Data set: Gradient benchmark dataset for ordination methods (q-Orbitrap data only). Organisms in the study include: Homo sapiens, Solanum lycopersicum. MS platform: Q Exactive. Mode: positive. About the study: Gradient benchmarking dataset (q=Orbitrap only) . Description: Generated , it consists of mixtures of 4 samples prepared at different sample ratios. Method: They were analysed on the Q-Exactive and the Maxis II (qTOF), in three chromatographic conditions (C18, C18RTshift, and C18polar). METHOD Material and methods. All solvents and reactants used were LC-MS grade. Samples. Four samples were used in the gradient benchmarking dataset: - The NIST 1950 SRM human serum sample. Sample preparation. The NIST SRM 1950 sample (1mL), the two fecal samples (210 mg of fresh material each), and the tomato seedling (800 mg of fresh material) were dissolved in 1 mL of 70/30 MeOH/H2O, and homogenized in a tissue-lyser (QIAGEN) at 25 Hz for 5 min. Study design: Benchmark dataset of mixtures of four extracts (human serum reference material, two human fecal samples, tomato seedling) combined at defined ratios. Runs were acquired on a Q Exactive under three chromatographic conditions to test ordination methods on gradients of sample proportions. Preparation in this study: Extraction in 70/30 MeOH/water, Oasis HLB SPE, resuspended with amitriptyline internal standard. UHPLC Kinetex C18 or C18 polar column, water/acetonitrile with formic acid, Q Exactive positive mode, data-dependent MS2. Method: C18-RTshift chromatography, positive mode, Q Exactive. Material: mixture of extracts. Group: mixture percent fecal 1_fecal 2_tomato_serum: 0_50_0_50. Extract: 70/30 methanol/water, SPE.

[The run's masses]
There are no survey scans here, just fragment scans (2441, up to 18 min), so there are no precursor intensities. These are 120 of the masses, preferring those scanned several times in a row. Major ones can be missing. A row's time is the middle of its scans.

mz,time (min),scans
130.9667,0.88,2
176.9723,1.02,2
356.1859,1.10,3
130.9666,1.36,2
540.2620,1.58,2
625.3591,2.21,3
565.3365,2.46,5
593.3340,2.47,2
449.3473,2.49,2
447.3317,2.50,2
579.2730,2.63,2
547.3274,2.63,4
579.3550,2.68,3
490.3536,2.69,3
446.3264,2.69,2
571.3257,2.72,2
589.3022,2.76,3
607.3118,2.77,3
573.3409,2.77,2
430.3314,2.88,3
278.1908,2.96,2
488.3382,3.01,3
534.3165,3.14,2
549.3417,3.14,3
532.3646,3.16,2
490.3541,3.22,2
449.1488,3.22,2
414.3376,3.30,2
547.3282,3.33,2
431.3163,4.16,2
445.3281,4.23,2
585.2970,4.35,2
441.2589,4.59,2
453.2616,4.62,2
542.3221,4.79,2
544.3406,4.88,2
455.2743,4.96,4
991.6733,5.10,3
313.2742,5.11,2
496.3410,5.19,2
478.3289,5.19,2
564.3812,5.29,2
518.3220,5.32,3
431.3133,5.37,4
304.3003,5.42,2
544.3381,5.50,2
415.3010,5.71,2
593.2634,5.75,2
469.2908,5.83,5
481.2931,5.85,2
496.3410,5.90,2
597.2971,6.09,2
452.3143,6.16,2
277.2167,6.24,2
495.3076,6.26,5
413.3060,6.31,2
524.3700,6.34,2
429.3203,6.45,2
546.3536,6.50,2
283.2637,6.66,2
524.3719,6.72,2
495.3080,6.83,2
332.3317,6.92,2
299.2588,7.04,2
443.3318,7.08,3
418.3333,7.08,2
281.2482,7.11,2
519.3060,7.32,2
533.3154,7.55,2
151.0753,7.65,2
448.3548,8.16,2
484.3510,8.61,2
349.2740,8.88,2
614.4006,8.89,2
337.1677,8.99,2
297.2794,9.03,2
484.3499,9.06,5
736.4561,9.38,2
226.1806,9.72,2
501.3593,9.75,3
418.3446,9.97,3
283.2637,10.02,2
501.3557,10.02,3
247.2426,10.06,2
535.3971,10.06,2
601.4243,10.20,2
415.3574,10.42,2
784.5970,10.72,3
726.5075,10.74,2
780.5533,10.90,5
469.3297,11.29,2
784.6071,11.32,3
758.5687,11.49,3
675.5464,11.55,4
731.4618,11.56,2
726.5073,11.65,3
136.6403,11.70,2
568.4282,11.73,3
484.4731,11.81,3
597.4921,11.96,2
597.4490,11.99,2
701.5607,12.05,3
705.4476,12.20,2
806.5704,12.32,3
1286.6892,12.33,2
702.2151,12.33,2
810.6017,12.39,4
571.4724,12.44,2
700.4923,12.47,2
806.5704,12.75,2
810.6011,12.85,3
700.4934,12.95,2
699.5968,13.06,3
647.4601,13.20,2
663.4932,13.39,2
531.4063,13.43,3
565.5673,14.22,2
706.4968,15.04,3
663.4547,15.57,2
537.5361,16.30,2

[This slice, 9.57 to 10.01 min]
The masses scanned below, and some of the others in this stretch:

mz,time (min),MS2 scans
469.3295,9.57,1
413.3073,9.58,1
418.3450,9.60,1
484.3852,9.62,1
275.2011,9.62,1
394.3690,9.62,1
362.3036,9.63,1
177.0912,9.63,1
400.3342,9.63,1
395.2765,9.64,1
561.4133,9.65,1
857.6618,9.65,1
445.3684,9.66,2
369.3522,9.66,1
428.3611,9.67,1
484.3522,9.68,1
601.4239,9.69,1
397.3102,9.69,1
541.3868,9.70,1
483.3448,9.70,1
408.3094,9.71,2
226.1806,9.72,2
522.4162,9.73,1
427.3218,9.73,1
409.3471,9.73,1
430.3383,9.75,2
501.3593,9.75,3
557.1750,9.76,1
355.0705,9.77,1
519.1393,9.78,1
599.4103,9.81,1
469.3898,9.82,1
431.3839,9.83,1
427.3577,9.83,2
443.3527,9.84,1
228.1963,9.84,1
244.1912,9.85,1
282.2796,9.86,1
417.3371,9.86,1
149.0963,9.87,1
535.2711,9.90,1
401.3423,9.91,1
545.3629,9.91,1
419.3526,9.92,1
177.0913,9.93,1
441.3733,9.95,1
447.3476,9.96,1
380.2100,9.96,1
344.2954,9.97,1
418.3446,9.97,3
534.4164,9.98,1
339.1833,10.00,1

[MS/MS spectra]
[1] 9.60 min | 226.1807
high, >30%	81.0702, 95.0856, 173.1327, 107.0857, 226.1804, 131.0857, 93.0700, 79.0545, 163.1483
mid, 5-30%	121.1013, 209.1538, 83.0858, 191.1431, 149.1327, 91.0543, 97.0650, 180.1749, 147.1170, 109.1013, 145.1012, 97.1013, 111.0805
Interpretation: Level 3: related to the [M+H-H2O]+ ion of Brassylic acid, O=C(O)CCCCCCCCCCCC(=O)O, with +HN -O (-0.9840 Da). That gives C13H24NO2+. Most simply O replaced by NH (such as acid to amide), position undetermined. The formula is firmer than the structure.
Peaks:
226.1804: C13H24NO2+ precursor
209.1538: C13H21O2+
191.1431: C13H19O+
180.1749: C12H22N+
173.1327: C13H17+
163.1483: C12H19+
149.1327: C11H17+
147.1170: C11H15+
145.1012: C11H13+
131.0857: C10H11+
111.0805: C7H11O+
109.1013: C8H13+
107.0857: C8H11+
97.1013: C7H13+
97.0650: C6H9O+
95.0856: C7H11+
93.0700: C7H9+
91.0543: C7H7+
83.0858: C6H11+
81.0702: C6H9+
79.0545: C6H7+

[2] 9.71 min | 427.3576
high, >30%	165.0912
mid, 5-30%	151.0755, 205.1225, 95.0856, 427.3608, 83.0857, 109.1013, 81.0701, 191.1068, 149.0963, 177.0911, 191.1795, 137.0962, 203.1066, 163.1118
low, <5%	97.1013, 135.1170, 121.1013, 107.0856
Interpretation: Composition C29H47O2+; not identified further.
Peaks:
427.3608: C29H47O2+ precursor
205.1225: C13H17O2+
203.1066: C13H15O2+
191.1795: C14H23+
191.1068: C12H15O2+
177.0911: C11H13O2+
165.0912: C10H13O2+
163.1118: C11H15O+
151.0755: C9H11O2+
149.0963: C10H13O+
137.0962: C9H13O+
135.1170: C10H15+
109.1013: C8H13+
107.0856: C8H11+
97.1013: C7H13+
95.0856: C7H11+
83.0857: C6H11+
81.0701: C6H9+

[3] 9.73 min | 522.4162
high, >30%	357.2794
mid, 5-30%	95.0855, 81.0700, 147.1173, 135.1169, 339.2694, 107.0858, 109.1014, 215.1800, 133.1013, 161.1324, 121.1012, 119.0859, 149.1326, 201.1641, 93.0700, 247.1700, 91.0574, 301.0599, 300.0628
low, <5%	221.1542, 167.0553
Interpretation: By mass alone: 161.1324 C12H17+, 149.1326 C11H17+, 147.1173 C11H15+, 135.1169 C10H15+, 133.1013 C10H13+, 119.0859 C9H11+, 109.1014 C8H13+, 107.0858 C8H11+, 95.0855 C7H11+, 93.0700 C7H9+, 81.0700 C6H9+.

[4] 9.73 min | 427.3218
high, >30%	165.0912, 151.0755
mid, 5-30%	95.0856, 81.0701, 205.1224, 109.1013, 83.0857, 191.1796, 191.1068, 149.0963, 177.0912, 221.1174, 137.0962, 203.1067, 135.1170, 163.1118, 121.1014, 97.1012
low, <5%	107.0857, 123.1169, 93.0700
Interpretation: Composition C28H43O3+; not identified further. Class: Prenol lipids.
Peaks:
221.1174: C13H17O3+
205.1224: C13H17O2+
203.1067: C13H15O2+
191.1796: C14H23+
191.1068: C12H15O2+
177.0912: C11H13O2+
165.0912: C10H13O2+
163.1118: C11H15O+
151.0755: C9H11O2+
149.0963: C10H13O+
137.0962: C9H13O+
135.1170: C10H15+
123.1169: C9H15+
109.1013: C8H13+
107.0857: C8H11+
97.1012: C7H13+
95.0856: C7H11+
93.0700: C7H9+
83.0857: C6H11+
81.0701: C6H9+

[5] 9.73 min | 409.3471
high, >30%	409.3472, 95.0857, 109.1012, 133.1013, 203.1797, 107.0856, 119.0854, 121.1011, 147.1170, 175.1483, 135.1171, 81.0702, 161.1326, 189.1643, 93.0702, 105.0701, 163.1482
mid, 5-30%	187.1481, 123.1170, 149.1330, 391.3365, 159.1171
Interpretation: Composition C29H45O+; not identified further.
Peaks:
409.3472: C29H45O+ precursor
391.3365: C29H43+
203.1797: C15H23+
189.1643: C14H21+
187.1481: C14H19+
175.1483: C13H19+
163.1482: C12H19+
161.1326: C12H17+
159.1171: C12H15+
149.1330: C11H17+
147.1170: C11H15+
135.1171: C10H15+
133.1013: C10H13+
123.1170: C9H15+
119.0854: C9H11+
109.1012: C8H13+
107.0856: C8H11+
105.0701: C8H9+
95.0857: C7H11+
93.0702: C7H9+
81.0702: C6H9+

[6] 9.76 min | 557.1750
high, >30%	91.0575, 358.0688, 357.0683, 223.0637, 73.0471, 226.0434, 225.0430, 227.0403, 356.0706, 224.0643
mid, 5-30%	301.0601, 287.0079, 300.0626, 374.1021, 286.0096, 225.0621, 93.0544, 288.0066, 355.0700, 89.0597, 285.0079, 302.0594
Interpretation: By mass alone: 93.0544 C3H9O3+, 89.0597 C4H9O2+.

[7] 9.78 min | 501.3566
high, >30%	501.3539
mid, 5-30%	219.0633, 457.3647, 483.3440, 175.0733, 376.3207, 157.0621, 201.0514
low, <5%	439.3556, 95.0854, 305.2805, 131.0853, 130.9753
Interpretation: C29H50NaO5+; most likely C29H50O5 as [M+Na]+. No structure assigned.
Peaks:
501.3539: C29H50NaO5+ precursor
483.3440: C29H48NaO4+
457.3647: C28H50NaO3+
439.3556: C28H48NaO2+
219.0633: C10H12NaO4+
175.0733: C9H12NaO2+
157.0621: C9H10NaO+
131.0853: C10H11+
95.0854: C7H11+

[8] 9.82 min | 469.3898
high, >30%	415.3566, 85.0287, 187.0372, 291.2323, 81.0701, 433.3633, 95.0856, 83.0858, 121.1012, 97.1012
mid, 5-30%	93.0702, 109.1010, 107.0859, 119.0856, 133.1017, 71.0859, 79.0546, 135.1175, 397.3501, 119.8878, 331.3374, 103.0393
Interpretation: Neutral losses: 3 H2O to 415.3566. By mass alone: 135.1175 C10H15+, 133.1017 C10H13+, 119.0856 C9H11+, 109.1010 C8H13+, 107.0859 C8H11+, 103.0393 C4H7O3+, 97.1012 C7H13+, 95.0856 C7H11+, 93.0702 C7H9+, 85.0287 C4H5O2+, 83.0858 C6H11+, 81.0701 C6H9+, 79.0546 C6H7+, 71.0859 C5H11+.

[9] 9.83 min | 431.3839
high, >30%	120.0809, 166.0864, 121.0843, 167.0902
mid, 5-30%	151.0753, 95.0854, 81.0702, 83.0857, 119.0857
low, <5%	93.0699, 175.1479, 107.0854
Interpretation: By mass alone: 120.0809 C8H10N+, 119.0857 C9H11+, 95.0854 C7H11+, 83.0857 C6H11+, 81.0702 C6H9+. Commonly read as 120.0809 (phenylalanine immonium), though other structures fit.

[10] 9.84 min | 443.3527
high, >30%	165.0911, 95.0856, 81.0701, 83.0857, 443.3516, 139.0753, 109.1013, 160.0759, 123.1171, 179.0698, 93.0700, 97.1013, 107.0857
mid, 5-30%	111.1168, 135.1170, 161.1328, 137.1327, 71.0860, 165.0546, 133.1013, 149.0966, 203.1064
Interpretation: Composition C29H47O3+; not identified further.
Peaks:
443.3516: C29H47O3+ precursor
203.1064: C13H15O2+
179.0698: C10H11O3+
165.0911: C10H13O2+
165.0546: C9H9O3+
161.1328: C12H17+
149.0966: C10H13O+
139.0753: C8H11O2+
137.1327: C10H17+
135.1170: C10H15+
133.1013: C10H13+
123.1171: C9H15+
111.1168: C8H15+
109.1013: C8H13+
107.0857: C8H11+
97.1013: C7H13+
95.0856: C7H11+
93.0700: C7H9+
83.0857: C6H11+
81.0701: C6H9+
71.0860: C5H11+

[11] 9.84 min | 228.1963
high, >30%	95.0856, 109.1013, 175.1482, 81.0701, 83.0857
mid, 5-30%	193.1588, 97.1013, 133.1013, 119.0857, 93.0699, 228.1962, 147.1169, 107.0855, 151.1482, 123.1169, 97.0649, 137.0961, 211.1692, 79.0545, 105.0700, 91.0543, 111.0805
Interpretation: Composition C13H26NO2+; not identified further. Class: Fatty Acyls.
Peaks:
228.1962: C13H26NO2+ precursor
211.1692: C13H23O2+
193.1588: C13H21O+
175.1482: C13H19+
151.1482: C11H19+
147.1169: C11H15+
133.1013: C10H13+
123.1169: C9H15+
119.0857: C9H11+
111.0805: C7H11O+
109.1013: C8H13+
107.0855: C8H11+
105.0700: C8H9+
97.1013: C7H13+
97.0649: C6H9O+
95.0856: C7H11+
93.0699: C7H9+
91.0543: C7H7+
83.0857: C6H11+
81.0701: C6H9+
79.0545: C6H7+

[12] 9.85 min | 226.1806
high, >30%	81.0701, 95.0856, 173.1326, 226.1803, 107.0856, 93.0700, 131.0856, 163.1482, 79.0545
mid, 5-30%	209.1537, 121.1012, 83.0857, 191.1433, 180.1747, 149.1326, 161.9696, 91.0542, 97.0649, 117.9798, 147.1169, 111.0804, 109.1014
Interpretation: Level 3: related to the [M+H-H2O]+ ion of Brassylic acid, O=C(O)CCCCCCCCCCCC(=O)O, with +HN -O (-0.9840 Da). That gives C13H24NO2+. Reads as O replaced by NH (such as acid to amide). The scaffold is a hypothesis.
Peaks:
226.1803: C13H24NO2+ precursor
209.1537: C13H21O2+
191.1433: C13H19O+
180.1747: C12H22N+
173.1326: C13H17+
163.1482: C12H19+
149.1326: C11H17+
147.1169: C11H15+
131.0856: C10H11+
111.0804: C7H11O+
109.1014: C8H13+
107.0856: C8H11+
97.0649: C6H9O+
95.0856: C7H11+
93.0700: C7H9+
91.0542: C7H7+
83.0857: C6H11+
81.0701: C6H9+
79.0545: C6H7+

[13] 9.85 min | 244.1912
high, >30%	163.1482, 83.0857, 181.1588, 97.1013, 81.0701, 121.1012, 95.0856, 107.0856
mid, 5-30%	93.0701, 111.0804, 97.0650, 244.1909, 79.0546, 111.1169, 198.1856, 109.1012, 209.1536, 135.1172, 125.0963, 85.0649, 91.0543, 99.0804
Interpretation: Composition C13H26NO3+; not identified further.
Peaks:
244.1909: C13H26NO3+ precursor
209.1536: C13H21O2+
198.1856: C12H24NO+
181.1588: C12H21O+
163.1482: C12H19+
135.1172: C10H15+
125.0963: C8H13O+
111.1169: C8H15+
111.0804: C7H11O+
109.1012: C8H13+
107.0856: C8H11+
99.0804: C6H11O+
97.1013: C7H13+
97.0650: C6H9O+
95.0856: C7H11+
93.0701: C7H9+
91.0543: C7H7+
85.0649: C5H9O+
83.0857: C6H11+
81.0701: C6H9+
79.0546: C6H7+

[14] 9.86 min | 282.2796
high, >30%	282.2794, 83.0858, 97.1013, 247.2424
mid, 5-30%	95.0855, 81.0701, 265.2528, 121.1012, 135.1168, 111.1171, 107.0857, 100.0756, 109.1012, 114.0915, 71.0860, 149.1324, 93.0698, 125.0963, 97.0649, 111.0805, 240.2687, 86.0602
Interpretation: Tentatively the lipid FA 18:1 amide (C18H35NO, [M+H]+).
Peaks:
282.2794: C18H36NO+ precursor
265.2528: C18H33O+
247.2424: C18H31+
240.2687: C16H34N+
149.1324: C11H17+
135.1168: C10H15+
125.0963: C8H13O+
114.0915: C6H12NO+
111.1171: C8H15+
111.0805: C7H11O+
109.1012: C8H13+
107.0857: C8H11+
100.0756: C5H10NO+
97.1013: C7H13+
97.0649: C6H9O+
95.0855: C7H11+
93.0698: C7H9+
86.0602: C4H8NO+
83.0858: C6H11+
81.0701: C6H9+
71.0860: C5H11+

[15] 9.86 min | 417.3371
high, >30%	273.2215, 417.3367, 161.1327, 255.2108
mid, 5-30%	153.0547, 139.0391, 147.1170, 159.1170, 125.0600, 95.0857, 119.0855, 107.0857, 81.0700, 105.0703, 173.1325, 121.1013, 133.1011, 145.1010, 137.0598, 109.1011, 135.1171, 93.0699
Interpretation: Tentative: Tigogenin (C27H44O3, [M+H]+), CC1CCC2(OC1)OC1CC3C4CCC5CC(O)CCC5(C)C4CCC3(C)C1C2C, or a close isomer. Compound class: Lipids and lipid-like molecules / Prenol lipids.
Peaks:
417.3367: C27H45O3+ precursor
273.2215: C19H29O+
255.2108: C19H27+
173.1325: C13H17+
161.1327: C12H17+
159.1170: C12H15+
147.1170: C11H15+
145.1010: C11H13+
135.1171: C10H15+
133.1011: C10H13+
119.0855: C9H11+
109.1011: C8H13+
107.0857: C8H11+
105.0703: C8H9+
95.0857: C7H11+
93.0699: C7H9+
81.0700: C6H9+

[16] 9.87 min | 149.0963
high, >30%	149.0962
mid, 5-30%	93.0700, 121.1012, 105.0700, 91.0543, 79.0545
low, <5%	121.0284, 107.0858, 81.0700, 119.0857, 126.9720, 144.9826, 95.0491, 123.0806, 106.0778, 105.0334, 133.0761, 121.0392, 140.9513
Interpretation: C10H13O+; most likely C10H12O as [M+H]+. No structure assigned.
Peaks:
149.0962: C10H13O+ precursor
123.0806: C8H11O+
119.0857: C9H11+
107.0858: C8H11+
105.0700: C8H9+
105.0334: C7H5O+
95.0491: C6H7O+
93.0700: C7H9+
91.0543: C7H7+
81.0700: C6H9+
79.0545: C6H7+

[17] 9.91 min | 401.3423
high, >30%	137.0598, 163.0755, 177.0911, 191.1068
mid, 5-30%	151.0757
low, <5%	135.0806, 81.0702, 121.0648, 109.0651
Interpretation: Composition C27H45O2+; not identified further.
Peaks:
191.1068: C12H15O2+
177.0911: C11H13O2+
163.0755: C10H11O2+
151.0757: C9H11O2+
137.0598: C8H9O2+
135.0806: C9H11O+
121.0648: C8H9O+
109.0651: C7H9O+
81.0702: C6H9+

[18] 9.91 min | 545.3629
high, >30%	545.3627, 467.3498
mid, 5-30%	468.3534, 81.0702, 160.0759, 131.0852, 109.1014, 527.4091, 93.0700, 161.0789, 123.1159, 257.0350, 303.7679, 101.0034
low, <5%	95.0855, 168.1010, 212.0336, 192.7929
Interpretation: By mass alone: 131.0852 C10H11+, 109.1014 C8H13+, 95.0855 C7H11+, 93.0700 C7H9+, 81.0702 C6H9+.

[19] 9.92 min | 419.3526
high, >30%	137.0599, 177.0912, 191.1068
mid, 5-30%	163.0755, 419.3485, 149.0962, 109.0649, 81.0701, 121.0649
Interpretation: Composition C27H47O3+; not identified further. Class: Prenol lipids.
Peaks:
419.3485: C27H47O3+ precursor
191.1068: C12H15O2+
177.0912: C11H13O2+
163.0755: C10H11O2+
149.0962: C10H13O+
137.0599: C8H9O2+
121.0649: C8H9O+
109.0649: C7H9O+
81.0701: C6H9+

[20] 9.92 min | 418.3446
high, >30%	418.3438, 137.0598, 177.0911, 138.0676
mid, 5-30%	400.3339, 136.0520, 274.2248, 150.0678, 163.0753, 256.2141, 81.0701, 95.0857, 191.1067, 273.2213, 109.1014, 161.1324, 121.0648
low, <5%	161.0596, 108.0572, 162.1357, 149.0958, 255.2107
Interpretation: Neutral losses: H2O to 400.3339. By mass alone: 161.1324 C12H17+, 149.0958 C10H13O+, 121.0648 C8H9O+, 109.1014 C8H13+, 95.0857 C7H11+, 81.0701 C6H9+. Formula candidates: C23H49NO3P+ 0.15; C25H44N3O2+ 0.10.

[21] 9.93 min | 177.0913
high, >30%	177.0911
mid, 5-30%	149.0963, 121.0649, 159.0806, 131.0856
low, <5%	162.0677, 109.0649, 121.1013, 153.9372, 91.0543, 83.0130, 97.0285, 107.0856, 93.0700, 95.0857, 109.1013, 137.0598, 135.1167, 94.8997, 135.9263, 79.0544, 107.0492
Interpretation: Composition C11H13O2+; not identified further.
Peaks:
177.0911: C11H13O2+ precursor
162.0677: C10H10O2+•
159.0806: C11H11O+
149.0963: C10H13O+
137.0598: C8H9O2+
131.0856: C10H11+
121.0649: C8H9O+
109.0649: C7H9O+
107.0856: C8H11+
107.0492: C7H7O+
97.0285: C5H5O2+
95.0857: C7H11+
93.0700: C7H9+
91.0543: C7H7+
83.0130: C4H3O2+
79.0544: C6H7+

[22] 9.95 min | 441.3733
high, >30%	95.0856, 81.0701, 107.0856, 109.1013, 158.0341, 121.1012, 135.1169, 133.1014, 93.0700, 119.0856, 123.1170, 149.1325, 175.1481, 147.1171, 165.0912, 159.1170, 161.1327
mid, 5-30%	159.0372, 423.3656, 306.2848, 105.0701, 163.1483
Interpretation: Composition C30H49O2+; not identified further. Class: Prenol lipids.
Peaks:
175.1481: C13H19+
165.0912: C10H13O2+
163.1483: C12H19+
161.1327: C12H17+
159.1170: C12H15+
149.1325: C11H17+
147.1171: C11H15+
135.1169: C10H15+
133.1014: C10H13+
123.1170: C9H15+
119.0856: C9H11+
109.1013: C8H13+
107.0856: C8H11+
105.0701: C8H9+
95.0856: C7H11+
93.0700: C7H9+
81.0701: C6H9+

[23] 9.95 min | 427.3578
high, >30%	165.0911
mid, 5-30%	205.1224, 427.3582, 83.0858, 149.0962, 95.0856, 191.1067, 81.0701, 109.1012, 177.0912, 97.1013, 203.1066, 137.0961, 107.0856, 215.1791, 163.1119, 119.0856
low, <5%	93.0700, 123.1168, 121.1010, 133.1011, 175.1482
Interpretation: Composition C29H47O2+; not identified further.
Peaks:
427.3582: C29H47O2+ precursor
215.1791: C16H23+
205.1224: C13H17O2+
203.1066: C13H15O2+
191.1067: C12H15O2+
177.0912: C11H13O2+
175.1482: C13H19+
165.0911: C10H13O2+
163.1119: C11H15O+
149.0962: C10H13O+
137.0961: C9H13O+
133.1011: C10H13+
123.1168: C9H15+
119.0856: C9H11+
109.1012: C8H13+
107.0856: C8H11+
97.1013: C7H13+
95.0856: C7H11+
93.0700: C7H9+
83.0858: C6H11+
81.0701: C6H9+

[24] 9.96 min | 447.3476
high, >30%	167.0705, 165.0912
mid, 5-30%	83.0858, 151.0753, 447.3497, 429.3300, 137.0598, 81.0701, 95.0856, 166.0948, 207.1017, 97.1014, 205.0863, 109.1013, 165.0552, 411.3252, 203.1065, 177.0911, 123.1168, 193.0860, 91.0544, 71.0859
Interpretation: Tentative composition C28H47O4+.
Peaks:
447.3497: C28H47O4+ precursor
411.3252: C28H43O2+
207.1017: C12H15O3+
205.0863: C12H13O3+
203.1065: C13H15O2+
193.0860: C11H13O3+
177.0911: C11H13O2+
167.0705: C9H11O3+
165.0912: C10H13O2+
165.0552: C9H9O3+
151.0753: C9H11O2+
137.0598: C8H9O2+
123.1168: C9H15+
109.1013: C8H13+
97.1014: C7H13+
95.0856: C7H11+
91.0544: C7H7+
83.0858: C6H11+
81.0701: C6H9+
71.0859: C5H11+

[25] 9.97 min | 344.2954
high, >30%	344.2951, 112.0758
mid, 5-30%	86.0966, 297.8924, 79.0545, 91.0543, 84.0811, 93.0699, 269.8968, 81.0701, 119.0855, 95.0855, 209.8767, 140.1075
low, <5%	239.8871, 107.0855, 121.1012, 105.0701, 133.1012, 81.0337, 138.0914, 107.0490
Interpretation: C23H38NO+; most likely C23H37NO as [M+H]+. No structure assigned.
Peaks:
344.2951: C23H38NO+ precursor
140.1075: C8H14NO+
138.0914: C8H12NO+
133.1012: C10H13+
119.0855: C9H11+
112.0758: C6H10NO+
107.0855: C8H11+
107.0490: C7H7O+
105.0701: C8H9+
95.0855: C7H11+
93.0699: C7H9+
91.0543: C7H7+
86.0966: C5H12N+
84.0811: C5H10N+
81.0701: C6H9+
81.0337: C5H5O+
79.0545: C6H7+

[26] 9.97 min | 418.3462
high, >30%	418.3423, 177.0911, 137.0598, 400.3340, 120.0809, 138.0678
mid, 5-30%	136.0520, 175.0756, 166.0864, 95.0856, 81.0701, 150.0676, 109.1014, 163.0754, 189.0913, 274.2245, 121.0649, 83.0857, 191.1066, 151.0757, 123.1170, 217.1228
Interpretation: By mass alone: 151.0757 C9H11O2+, 123.1170 C9H15+, 121.0649 C8H9O+, 120.0809 C8H10N+, 109.1014 C8H13+, 95.0856 C7H11+, 83.0857 C6H11+, 81.0701 C6H9+. Commonly read as 120.0809 (phenylalanine immonium), though other structures fit.

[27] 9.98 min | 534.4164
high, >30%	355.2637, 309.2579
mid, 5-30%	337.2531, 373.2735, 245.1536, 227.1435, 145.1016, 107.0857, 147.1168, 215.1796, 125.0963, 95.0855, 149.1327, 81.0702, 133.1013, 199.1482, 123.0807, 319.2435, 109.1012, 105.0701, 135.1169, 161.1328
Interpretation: By mass alone: 161.1328 C12H17+, 149.1327 C11H17+, 147.1168 C11H15+, 145.1016 C11H13+, 135.1169 C10H15+, 133.1013 C10H13+, 125.0963 C8H13O+, 123.0807 C8H11O+, 109.1012 C8H13+, 107.0857 C8H11+, 105.0701 C8H9+, 95.0855 C7H11+, 81.0702 C6H9+.

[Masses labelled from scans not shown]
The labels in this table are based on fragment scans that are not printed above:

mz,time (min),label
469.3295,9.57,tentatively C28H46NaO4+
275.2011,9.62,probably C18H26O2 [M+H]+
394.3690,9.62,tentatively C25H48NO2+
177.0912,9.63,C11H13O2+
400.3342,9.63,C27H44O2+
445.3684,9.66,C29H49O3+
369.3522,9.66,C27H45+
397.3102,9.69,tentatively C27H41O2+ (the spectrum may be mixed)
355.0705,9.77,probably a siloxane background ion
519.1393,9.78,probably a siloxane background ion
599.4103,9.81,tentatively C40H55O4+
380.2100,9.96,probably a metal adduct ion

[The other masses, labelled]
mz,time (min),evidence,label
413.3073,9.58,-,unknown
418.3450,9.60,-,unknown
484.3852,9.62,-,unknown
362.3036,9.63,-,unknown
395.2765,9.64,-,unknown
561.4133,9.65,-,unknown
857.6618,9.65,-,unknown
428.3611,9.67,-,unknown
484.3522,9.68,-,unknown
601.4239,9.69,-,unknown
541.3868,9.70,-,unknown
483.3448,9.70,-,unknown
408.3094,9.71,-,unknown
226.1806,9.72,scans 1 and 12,C13H24NO2+
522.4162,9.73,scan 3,unknown
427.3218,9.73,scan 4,C28H43O3+
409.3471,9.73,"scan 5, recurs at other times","C29H45O+ (perhaps background, or a peak's tail)"
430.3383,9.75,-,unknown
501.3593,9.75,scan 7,probably C29H50O5 [M+Na]+
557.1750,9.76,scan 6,unknown
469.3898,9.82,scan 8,unknown
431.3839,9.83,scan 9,unknown
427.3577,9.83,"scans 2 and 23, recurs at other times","C29H47O2+ (perhaps background, or a peak's tail)"
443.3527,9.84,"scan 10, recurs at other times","C29H47O3+ (perhaps background, or a peak's tail)"
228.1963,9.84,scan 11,C13H26NO2+
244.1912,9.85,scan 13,C13H26NO3+
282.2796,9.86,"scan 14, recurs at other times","tentatively FA 18:1 amide, C18H35NO [M+H]+, usually a lab contaminant (perhaps background, or a peak's tail)"
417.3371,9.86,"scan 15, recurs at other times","tentatively Tigogenin or an isomer, C27H44O3 [M+H]+ (perhaps background, or a peak's tail)"
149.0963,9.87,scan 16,probably C10H12O [M+H]+
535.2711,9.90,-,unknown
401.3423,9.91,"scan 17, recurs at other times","C27H45O2+ (perhaps background, or a peak's tail)"
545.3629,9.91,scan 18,unknown
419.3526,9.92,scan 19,C27H47O3+
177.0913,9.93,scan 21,C11H13O2+
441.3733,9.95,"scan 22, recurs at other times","C30H49O2+ (perhaps background, or a peak's tail)"
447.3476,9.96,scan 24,tentatively C28H47O4+
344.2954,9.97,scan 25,probably C23H37NO [M+H]+
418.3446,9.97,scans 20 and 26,unknown
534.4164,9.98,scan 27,unknown
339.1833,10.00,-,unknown